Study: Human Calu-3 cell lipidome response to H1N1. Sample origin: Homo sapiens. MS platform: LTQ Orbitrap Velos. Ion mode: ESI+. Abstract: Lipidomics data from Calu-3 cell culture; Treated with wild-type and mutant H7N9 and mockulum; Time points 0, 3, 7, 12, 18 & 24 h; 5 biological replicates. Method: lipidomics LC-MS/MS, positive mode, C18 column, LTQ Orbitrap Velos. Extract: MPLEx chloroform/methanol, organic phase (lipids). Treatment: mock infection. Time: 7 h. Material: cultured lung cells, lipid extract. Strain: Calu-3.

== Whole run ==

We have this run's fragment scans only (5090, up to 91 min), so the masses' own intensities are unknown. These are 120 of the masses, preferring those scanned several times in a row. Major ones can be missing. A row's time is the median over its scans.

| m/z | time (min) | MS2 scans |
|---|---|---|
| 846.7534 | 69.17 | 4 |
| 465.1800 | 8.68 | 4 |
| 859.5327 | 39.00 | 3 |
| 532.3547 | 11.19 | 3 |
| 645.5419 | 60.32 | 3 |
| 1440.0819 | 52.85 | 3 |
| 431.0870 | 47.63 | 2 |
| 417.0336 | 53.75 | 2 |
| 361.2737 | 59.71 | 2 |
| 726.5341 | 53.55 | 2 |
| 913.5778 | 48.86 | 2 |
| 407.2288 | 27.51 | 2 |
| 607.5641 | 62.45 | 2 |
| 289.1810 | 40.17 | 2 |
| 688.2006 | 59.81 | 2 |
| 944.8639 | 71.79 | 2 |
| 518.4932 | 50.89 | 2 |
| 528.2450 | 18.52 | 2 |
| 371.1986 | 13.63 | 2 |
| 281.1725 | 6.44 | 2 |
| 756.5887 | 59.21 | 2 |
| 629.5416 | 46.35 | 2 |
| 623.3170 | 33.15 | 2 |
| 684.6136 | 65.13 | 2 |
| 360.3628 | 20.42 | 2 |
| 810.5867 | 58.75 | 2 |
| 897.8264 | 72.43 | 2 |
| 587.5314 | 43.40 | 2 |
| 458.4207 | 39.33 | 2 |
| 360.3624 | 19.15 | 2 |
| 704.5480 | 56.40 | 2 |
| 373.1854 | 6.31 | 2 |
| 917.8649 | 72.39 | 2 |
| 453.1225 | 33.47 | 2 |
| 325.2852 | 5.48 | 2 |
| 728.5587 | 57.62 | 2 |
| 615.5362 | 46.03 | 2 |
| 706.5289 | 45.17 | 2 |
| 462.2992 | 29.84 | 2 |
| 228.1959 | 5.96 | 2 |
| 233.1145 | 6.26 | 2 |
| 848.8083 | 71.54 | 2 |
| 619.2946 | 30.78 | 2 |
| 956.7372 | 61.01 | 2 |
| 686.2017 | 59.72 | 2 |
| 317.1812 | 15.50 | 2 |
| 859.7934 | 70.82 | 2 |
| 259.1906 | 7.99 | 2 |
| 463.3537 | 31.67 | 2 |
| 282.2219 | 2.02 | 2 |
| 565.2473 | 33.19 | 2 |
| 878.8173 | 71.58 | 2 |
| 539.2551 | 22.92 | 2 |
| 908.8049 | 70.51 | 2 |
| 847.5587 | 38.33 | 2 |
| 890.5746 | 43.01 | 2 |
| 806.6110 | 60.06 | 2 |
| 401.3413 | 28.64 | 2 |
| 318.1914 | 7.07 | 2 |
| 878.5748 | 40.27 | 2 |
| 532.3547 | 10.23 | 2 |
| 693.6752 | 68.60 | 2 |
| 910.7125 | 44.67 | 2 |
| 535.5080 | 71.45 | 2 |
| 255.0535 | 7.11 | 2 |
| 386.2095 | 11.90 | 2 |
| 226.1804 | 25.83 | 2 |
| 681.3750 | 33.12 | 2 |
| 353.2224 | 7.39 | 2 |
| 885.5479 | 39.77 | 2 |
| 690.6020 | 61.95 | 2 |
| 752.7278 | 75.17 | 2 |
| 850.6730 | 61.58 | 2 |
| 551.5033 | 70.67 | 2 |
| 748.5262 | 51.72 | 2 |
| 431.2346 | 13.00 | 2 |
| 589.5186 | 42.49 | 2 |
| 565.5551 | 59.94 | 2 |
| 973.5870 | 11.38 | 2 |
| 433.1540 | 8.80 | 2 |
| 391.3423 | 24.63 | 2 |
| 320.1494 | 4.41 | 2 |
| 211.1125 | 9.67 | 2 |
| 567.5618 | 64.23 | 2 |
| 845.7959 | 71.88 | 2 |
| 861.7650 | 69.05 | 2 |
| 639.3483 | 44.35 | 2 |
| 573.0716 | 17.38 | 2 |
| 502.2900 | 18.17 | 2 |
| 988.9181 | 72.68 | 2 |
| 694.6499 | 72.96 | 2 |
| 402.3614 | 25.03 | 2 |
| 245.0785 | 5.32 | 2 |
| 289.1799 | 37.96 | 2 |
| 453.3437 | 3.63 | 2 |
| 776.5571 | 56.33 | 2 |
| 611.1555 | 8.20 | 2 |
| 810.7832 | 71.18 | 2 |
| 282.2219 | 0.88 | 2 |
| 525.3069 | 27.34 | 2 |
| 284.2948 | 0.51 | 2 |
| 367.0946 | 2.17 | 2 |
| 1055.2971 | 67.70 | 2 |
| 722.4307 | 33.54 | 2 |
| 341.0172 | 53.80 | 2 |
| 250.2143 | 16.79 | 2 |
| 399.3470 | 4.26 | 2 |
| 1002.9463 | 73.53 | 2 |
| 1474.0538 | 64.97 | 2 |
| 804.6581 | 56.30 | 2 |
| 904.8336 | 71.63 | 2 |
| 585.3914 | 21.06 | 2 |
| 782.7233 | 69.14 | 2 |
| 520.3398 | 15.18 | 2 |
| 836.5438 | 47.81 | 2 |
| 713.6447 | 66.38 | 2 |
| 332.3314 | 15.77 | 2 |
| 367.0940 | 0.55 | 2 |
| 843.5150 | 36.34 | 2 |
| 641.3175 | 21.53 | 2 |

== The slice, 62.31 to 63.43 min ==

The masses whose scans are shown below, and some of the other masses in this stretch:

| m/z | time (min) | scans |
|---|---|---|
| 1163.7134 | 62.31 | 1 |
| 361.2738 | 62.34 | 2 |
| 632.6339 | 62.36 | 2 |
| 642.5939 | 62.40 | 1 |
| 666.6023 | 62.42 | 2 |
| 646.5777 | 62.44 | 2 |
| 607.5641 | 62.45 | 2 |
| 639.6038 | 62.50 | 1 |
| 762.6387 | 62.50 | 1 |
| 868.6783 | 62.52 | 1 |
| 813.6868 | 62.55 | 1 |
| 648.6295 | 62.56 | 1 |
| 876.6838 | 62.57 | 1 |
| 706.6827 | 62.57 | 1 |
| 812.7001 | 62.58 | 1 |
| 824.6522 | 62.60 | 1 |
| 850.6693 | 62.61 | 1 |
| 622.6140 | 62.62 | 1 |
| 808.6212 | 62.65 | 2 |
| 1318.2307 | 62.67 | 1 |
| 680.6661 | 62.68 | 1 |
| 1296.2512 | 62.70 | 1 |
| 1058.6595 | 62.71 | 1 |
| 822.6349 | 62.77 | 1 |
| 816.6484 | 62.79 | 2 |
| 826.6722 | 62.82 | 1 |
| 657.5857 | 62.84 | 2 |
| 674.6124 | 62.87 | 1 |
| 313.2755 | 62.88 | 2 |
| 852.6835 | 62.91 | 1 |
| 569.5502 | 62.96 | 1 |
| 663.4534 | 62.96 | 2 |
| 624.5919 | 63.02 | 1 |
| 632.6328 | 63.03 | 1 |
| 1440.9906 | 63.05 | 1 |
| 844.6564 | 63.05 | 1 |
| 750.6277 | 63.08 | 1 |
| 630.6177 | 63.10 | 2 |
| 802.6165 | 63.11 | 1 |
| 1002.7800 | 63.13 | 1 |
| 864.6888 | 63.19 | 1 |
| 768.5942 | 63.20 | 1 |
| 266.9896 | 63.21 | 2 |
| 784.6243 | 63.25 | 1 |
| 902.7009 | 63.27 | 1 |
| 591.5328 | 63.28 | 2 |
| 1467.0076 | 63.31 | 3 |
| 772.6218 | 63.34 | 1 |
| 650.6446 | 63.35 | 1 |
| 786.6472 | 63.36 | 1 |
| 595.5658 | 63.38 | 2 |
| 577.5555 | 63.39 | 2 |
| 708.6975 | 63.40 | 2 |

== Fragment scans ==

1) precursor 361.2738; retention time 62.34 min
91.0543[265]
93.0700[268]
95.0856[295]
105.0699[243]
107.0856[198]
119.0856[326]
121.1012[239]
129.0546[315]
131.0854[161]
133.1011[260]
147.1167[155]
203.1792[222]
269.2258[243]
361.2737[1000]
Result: The ion is C23H37O3+. Confidence 1.00.

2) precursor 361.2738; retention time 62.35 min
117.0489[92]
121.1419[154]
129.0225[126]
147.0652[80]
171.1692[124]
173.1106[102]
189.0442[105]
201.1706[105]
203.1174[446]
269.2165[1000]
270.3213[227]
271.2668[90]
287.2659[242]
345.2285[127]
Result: The ion is C23H37O3+. This scan alone may not settle the call. Some main peaks are unassigned, so the spectrum may be mixed.

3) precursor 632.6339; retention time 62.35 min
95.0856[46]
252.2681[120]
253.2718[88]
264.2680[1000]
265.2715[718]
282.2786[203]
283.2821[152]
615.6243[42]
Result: Fragments are those of a ceramide. Mass fits Cer 18:1;O2/24:0, C42H83NO3, as [M+H-H2O]+. Double-bond positions are not determined.

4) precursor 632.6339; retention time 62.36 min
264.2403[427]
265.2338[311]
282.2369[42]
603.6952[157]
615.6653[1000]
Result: The ion is C42H82NO2+. This scan alone may not settle the call. Some main peaks are unassigned, so the spectrum may be mixed.

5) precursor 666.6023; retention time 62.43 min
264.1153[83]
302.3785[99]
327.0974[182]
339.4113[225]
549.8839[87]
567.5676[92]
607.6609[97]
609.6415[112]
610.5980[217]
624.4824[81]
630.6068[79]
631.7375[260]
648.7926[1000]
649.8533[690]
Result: The ion is C41H80NO5+. This scan alone may not settle the call. Some main peaks are unassigned, so the spectrum may be mixed.

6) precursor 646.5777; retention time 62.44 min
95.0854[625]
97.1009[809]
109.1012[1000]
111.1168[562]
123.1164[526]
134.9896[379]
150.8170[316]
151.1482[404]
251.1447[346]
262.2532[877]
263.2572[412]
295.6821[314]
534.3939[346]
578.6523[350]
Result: Assigned product ions: 262.2532 C18H32N+, 109.1012 C8H13+. Best ion formula, uncertain: C41H76NO4+. Confidence 0.70.

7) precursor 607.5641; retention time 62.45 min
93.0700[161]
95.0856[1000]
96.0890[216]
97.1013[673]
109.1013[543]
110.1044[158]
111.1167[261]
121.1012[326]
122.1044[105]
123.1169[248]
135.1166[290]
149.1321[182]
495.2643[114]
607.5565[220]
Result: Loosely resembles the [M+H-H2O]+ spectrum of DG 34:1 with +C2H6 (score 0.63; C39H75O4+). Ranked ion formulas (unconfirmed): C39H75O4+, score 0.45. Low-mass fragments fit 135.1166 C10H15+, 121.1012 C9H13+, 109.1013 C8H13+, 97.1013 C7H13+, 95.0856 C7H11+.

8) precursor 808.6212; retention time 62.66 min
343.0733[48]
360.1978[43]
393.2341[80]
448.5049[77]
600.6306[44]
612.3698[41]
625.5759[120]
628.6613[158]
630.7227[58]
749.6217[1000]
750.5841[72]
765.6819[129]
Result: The ion is C47H87NO7P+. Confidence 0.97. Likely class: Glycerophospholipids. This scan alone may not settle the call.

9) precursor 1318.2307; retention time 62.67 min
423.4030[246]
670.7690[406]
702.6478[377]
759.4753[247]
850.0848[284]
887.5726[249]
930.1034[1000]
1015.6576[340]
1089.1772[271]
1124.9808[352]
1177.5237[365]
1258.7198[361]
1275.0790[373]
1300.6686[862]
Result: Best ion formula, uncertain: C84H162N2NaO6+. Another ion of the same compound would help confirm this. Some main peaks are unassigned, so the spectrum may be mixed.

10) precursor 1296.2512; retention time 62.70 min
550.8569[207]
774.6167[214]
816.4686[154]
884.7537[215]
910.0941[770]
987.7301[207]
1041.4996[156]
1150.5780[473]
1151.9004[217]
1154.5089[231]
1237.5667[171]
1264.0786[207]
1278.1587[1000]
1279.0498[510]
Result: Best ion formula, uncertain: C84H163N2O6+. Another ion of the same compound would help confirm this. Some main peaks are unassigned, so the spectrum may be mixed.

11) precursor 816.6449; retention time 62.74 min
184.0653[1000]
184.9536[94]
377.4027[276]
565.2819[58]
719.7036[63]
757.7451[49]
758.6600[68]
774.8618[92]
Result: Tentatively the lipid PC 38:1 (C46H90NO8P, [M+H]+). This scan alone may not settle the call. Confidence 0.67.

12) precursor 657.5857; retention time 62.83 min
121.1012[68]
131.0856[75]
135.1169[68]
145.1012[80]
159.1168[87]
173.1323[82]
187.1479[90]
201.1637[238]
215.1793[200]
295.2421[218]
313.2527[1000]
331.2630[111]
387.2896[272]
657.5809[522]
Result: The ion is C43H77O4+. Confidence 1.00. Likely class: Glycerolipids.

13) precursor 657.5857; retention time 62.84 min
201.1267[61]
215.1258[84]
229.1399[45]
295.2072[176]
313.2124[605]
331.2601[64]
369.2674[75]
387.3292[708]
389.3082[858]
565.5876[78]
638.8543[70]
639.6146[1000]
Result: The ion is C43H77O4+. This scan alone may not settle the call.

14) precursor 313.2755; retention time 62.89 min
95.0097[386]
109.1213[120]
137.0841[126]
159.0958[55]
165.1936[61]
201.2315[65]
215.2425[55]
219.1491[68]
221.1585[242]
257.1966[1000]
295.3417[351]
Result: The ion is C19H37O3+. This scan alone may not settle the call. Some main peaks are unassigned, so the spectrum may be mixed.

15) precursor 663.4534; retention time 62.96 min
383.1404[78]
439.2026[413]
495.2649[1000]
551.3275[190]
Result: Assigned product ions: 551.3275 C34H48O4P+, 495.2649 C30H40O4P+, 439.2026 C26H32O4P+. Putatively Tris(2,4-di-tert-butylphenyl)phosphate (C42H63O4P, [M+H]+): O=P(Oc1ccc(C(C)(C)C)cc1C(C)(C)C)(Oc1ccc(C(C)(C)C)cc1C(C)(C)C)Oc1ccc(C(C)(C)C)cc1C(C)(C)C Stereochemistry is not determined. Compound class: Organic phosphoric acids and derivatives.

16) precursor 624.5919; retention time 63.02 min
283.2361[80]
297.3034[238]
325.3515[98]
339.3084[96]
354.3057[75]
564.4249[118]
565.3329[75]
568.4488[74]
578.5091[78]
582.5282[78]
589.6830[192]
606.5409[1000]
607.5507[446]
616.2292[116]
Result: Best ion formula, uncertain: C39H78NO4+.

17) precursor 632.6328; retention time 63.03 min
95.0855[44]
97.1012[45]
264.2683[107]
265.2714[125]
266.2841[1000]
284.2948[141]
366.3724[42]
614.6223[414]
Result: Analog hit: Cer 42:2;O2 | [M+H-H2O]+ | delta +2.0157 | +H2. That gives C42H82NO2+. Suggests two more hydrogens (a reduced form). The link is tentative.

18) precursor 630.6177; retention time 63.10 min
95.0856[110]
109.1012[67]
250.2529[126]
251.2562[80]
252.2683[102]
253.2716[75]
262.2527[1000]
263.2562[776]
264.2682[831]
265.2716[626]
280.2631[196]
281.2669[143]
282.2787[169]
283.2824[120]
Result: [M+H-H2O]+ of Cer 42:2;O2, C42H81NO3 (rule-based lipid annotation). Only the total of carbons and double bonds is known.

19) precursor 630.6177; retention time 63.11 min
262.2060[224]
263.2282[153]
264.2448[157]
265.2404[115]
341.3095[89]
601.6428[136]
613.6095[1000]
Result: The ion is C42H80NO2+. This scan alone may not settle the call.

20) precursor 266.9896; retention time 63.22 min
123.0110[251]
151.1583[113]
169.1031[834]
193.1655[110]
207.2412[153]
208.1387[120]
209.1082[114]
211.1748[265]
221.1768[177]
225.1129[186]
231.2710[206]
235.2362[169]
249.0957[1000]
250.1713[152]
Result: Reads as inorganic or metal-containing ion. This scan alone may not settle the call. Confidence 0.78.

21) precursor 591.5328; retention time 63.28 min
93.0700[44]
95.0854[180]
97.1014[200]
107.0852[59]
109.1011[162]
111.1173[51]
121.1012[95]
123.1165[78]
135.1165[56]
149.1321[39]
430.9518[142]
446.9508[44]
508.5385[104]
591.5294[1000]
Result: Ranked ion formulas (unconfirmed): C38H71O4+, score 0.38. Low-mass fragments fit 123.1165 C9H15+, 121.1012 C9H13+, 109.1011 C8H13+, 97.1014 C7H13+, 95.0854 C7H11+.

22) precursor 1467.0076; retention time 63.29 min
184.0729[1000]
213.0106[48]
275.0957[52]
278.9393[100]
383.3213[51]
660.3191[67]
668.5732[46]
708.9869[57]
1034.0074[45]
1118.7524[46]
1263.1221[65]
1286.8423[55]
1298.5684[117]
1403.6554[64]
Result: Best ion formula, uncertain: C81H146NO17P2+. Confidence 0.75.

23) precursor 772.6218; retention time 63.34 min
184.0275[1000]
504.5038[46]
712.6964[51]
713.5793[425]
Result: Tentatively the lipid PC 36:0 (C44H88NO8P, [M+H-H2O]+). Confidence 0.55.

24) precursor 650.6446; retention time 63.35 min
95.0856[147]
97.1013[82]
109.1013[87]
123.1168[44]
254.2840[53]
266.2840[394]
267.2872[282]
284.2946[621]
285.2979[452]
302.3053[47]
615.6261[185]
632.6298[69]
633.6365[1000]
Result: The ion is C42H84NO3+.

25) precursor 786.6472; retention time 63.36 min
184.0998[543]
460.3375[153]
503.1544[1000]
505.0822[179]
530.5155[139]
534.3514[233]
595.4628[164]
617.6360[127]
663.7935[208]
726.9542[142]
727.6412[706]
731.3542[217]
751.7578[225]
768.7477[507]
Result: Best ion formula, uncertain: C44H89N3O6P+. This scan alone may not settle the call.

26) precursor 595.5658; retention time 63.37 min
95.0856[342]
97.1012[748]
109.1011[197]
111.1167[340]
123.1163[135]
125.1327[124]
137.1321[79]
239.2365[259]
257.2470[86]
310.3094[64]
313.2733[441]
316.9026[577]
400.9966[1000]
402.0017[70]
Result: Best ion formula, uncertain: C38H75O4+. Confidence 0.73. Likely class: Glycerolipids.

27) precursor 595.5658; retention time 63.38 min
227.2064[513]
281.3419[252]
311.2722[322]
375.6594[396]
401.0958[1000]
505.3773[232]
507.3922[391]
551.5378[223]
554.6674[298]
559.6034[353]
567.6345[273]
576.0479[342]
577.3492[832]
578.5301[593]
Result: Best ion formula, uncertain: C38H75O4+.

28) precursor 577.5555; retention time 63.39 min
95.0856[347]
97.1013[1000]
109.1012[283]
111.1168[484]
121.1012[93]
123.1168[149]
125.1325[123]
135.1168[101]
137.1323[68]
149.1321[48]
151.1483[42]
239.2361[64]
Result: Best ion formula, uncertain: C38H73O3+. Another ion of the same compound would help confirm this. Confidence 0.56.

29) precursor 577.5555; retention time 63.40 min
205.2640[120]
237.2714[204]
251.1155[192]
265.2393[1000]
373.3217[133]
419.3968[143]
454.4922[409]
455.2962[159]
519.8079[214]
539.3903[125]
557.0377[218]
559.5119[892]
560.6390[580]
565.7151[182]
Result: Best ion formula, uncertain: C38H73O3+. Another ion of the same compound would help confirm this.

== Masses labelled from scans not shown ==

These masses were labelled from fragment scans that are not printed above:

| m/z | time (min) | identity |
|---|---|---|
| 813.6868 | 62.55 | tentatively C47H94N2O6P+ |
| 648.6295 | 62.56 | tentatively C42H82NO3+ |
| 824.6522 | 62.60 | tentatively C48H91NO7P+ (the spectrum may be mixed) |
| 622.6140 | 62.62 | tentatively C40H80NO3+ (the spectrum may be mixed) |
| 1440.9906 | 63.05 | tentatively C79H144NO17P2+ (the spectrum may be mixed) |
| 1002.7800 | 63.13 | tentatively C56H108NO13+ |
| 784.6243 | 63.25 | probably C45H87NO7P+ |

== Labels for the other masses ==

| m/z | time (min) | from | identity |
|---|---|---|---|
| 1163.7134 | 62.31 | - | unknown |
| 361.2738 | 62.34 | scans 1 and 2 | C23H37O3+ |
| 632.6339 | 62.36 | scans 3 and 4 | Cer 18:1;O2/24:0, C42H83NO3 [M+H-H2O]+ |
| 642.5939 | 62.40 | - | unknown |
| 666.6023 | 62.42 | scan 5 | probably C41H80NO5+ (the spectrum may be mixed) |
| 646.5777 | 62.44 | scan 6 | tentatively C41H76NO4+ |
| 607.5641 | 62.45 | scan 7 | unknown |
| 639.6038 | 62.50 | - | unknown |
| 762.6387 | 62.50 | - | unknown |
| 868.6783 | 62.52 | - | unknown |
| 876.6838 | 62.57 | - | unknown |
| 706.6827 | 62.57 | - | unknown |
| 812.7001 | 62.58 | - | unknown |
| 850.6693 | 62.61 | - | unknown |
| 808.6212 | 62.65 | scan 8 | probably C47H87NO7P+ |
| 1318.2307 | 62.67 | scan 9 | tentatively C84H162N2NaO6+ (the spectrum may be mixed) |
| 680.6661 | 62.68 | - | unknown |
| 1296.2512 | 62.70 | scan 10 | tentatively C84H163N2O6+ (the spectrum may be mixed) |
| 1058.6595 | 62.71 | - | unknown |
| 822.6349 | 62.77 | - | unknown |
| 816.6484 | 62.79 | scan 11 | tentatively PC 38:1, C46H90NO8P [M+H]+ |
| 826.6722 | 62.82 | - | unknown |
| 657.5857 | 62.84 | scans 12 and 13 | C43H77O4+ |
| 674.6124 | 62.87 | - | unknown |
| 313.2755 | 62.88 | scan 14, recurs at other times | probably C19H37O3+ (the spectrum may be mixed) (perhaps background, or a peak's tail) |
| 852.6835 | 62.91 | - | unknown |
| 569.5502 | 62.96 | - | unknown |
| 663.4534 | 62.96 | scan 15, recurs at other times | putatively Tris(2,4-di-tert-butylphenyl)phosphate, C42H63O4P [M+H]+, usually a lab contaminant (perhaps background, or a peak's tail) |
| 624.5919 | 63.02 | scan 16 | tentatively C39H78NO4+ |
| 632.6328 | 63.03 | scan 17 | C42H82NO2+ |
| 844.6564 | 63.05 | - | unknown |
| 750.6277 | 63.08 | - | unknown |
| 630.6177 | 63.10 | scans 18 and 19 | Cer 42:2;O2, C42H81NO3 [M+H-H2O]+ |
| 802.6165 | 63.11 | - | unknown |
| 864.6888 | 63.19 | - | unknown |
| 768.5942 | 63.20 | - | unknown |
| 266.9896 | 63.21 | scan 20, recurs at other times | probably an inorganic or metal-containing ion (perhaps background, or a peak's tail) |
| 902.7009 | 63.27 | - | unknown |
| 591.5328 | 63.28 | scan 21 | unknown |
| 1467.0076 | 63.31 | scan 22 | tentatively C81H146NO17P2+ |
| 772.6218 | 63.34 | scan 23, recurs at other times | tentatively PC 36:0, C44H88NO8P [M+H-H2O]+ (perhaps background, or a peak's tail) |
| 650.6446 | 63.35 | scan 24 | probably C42H84NO3+ |
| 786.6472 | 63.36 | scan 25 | tentatively C44H89N3O6P+ |
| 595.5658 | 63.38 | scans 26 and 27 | tentatively C38H75O4+ |
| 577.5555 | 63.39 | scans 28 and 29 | tentatively C38H73O3+ |
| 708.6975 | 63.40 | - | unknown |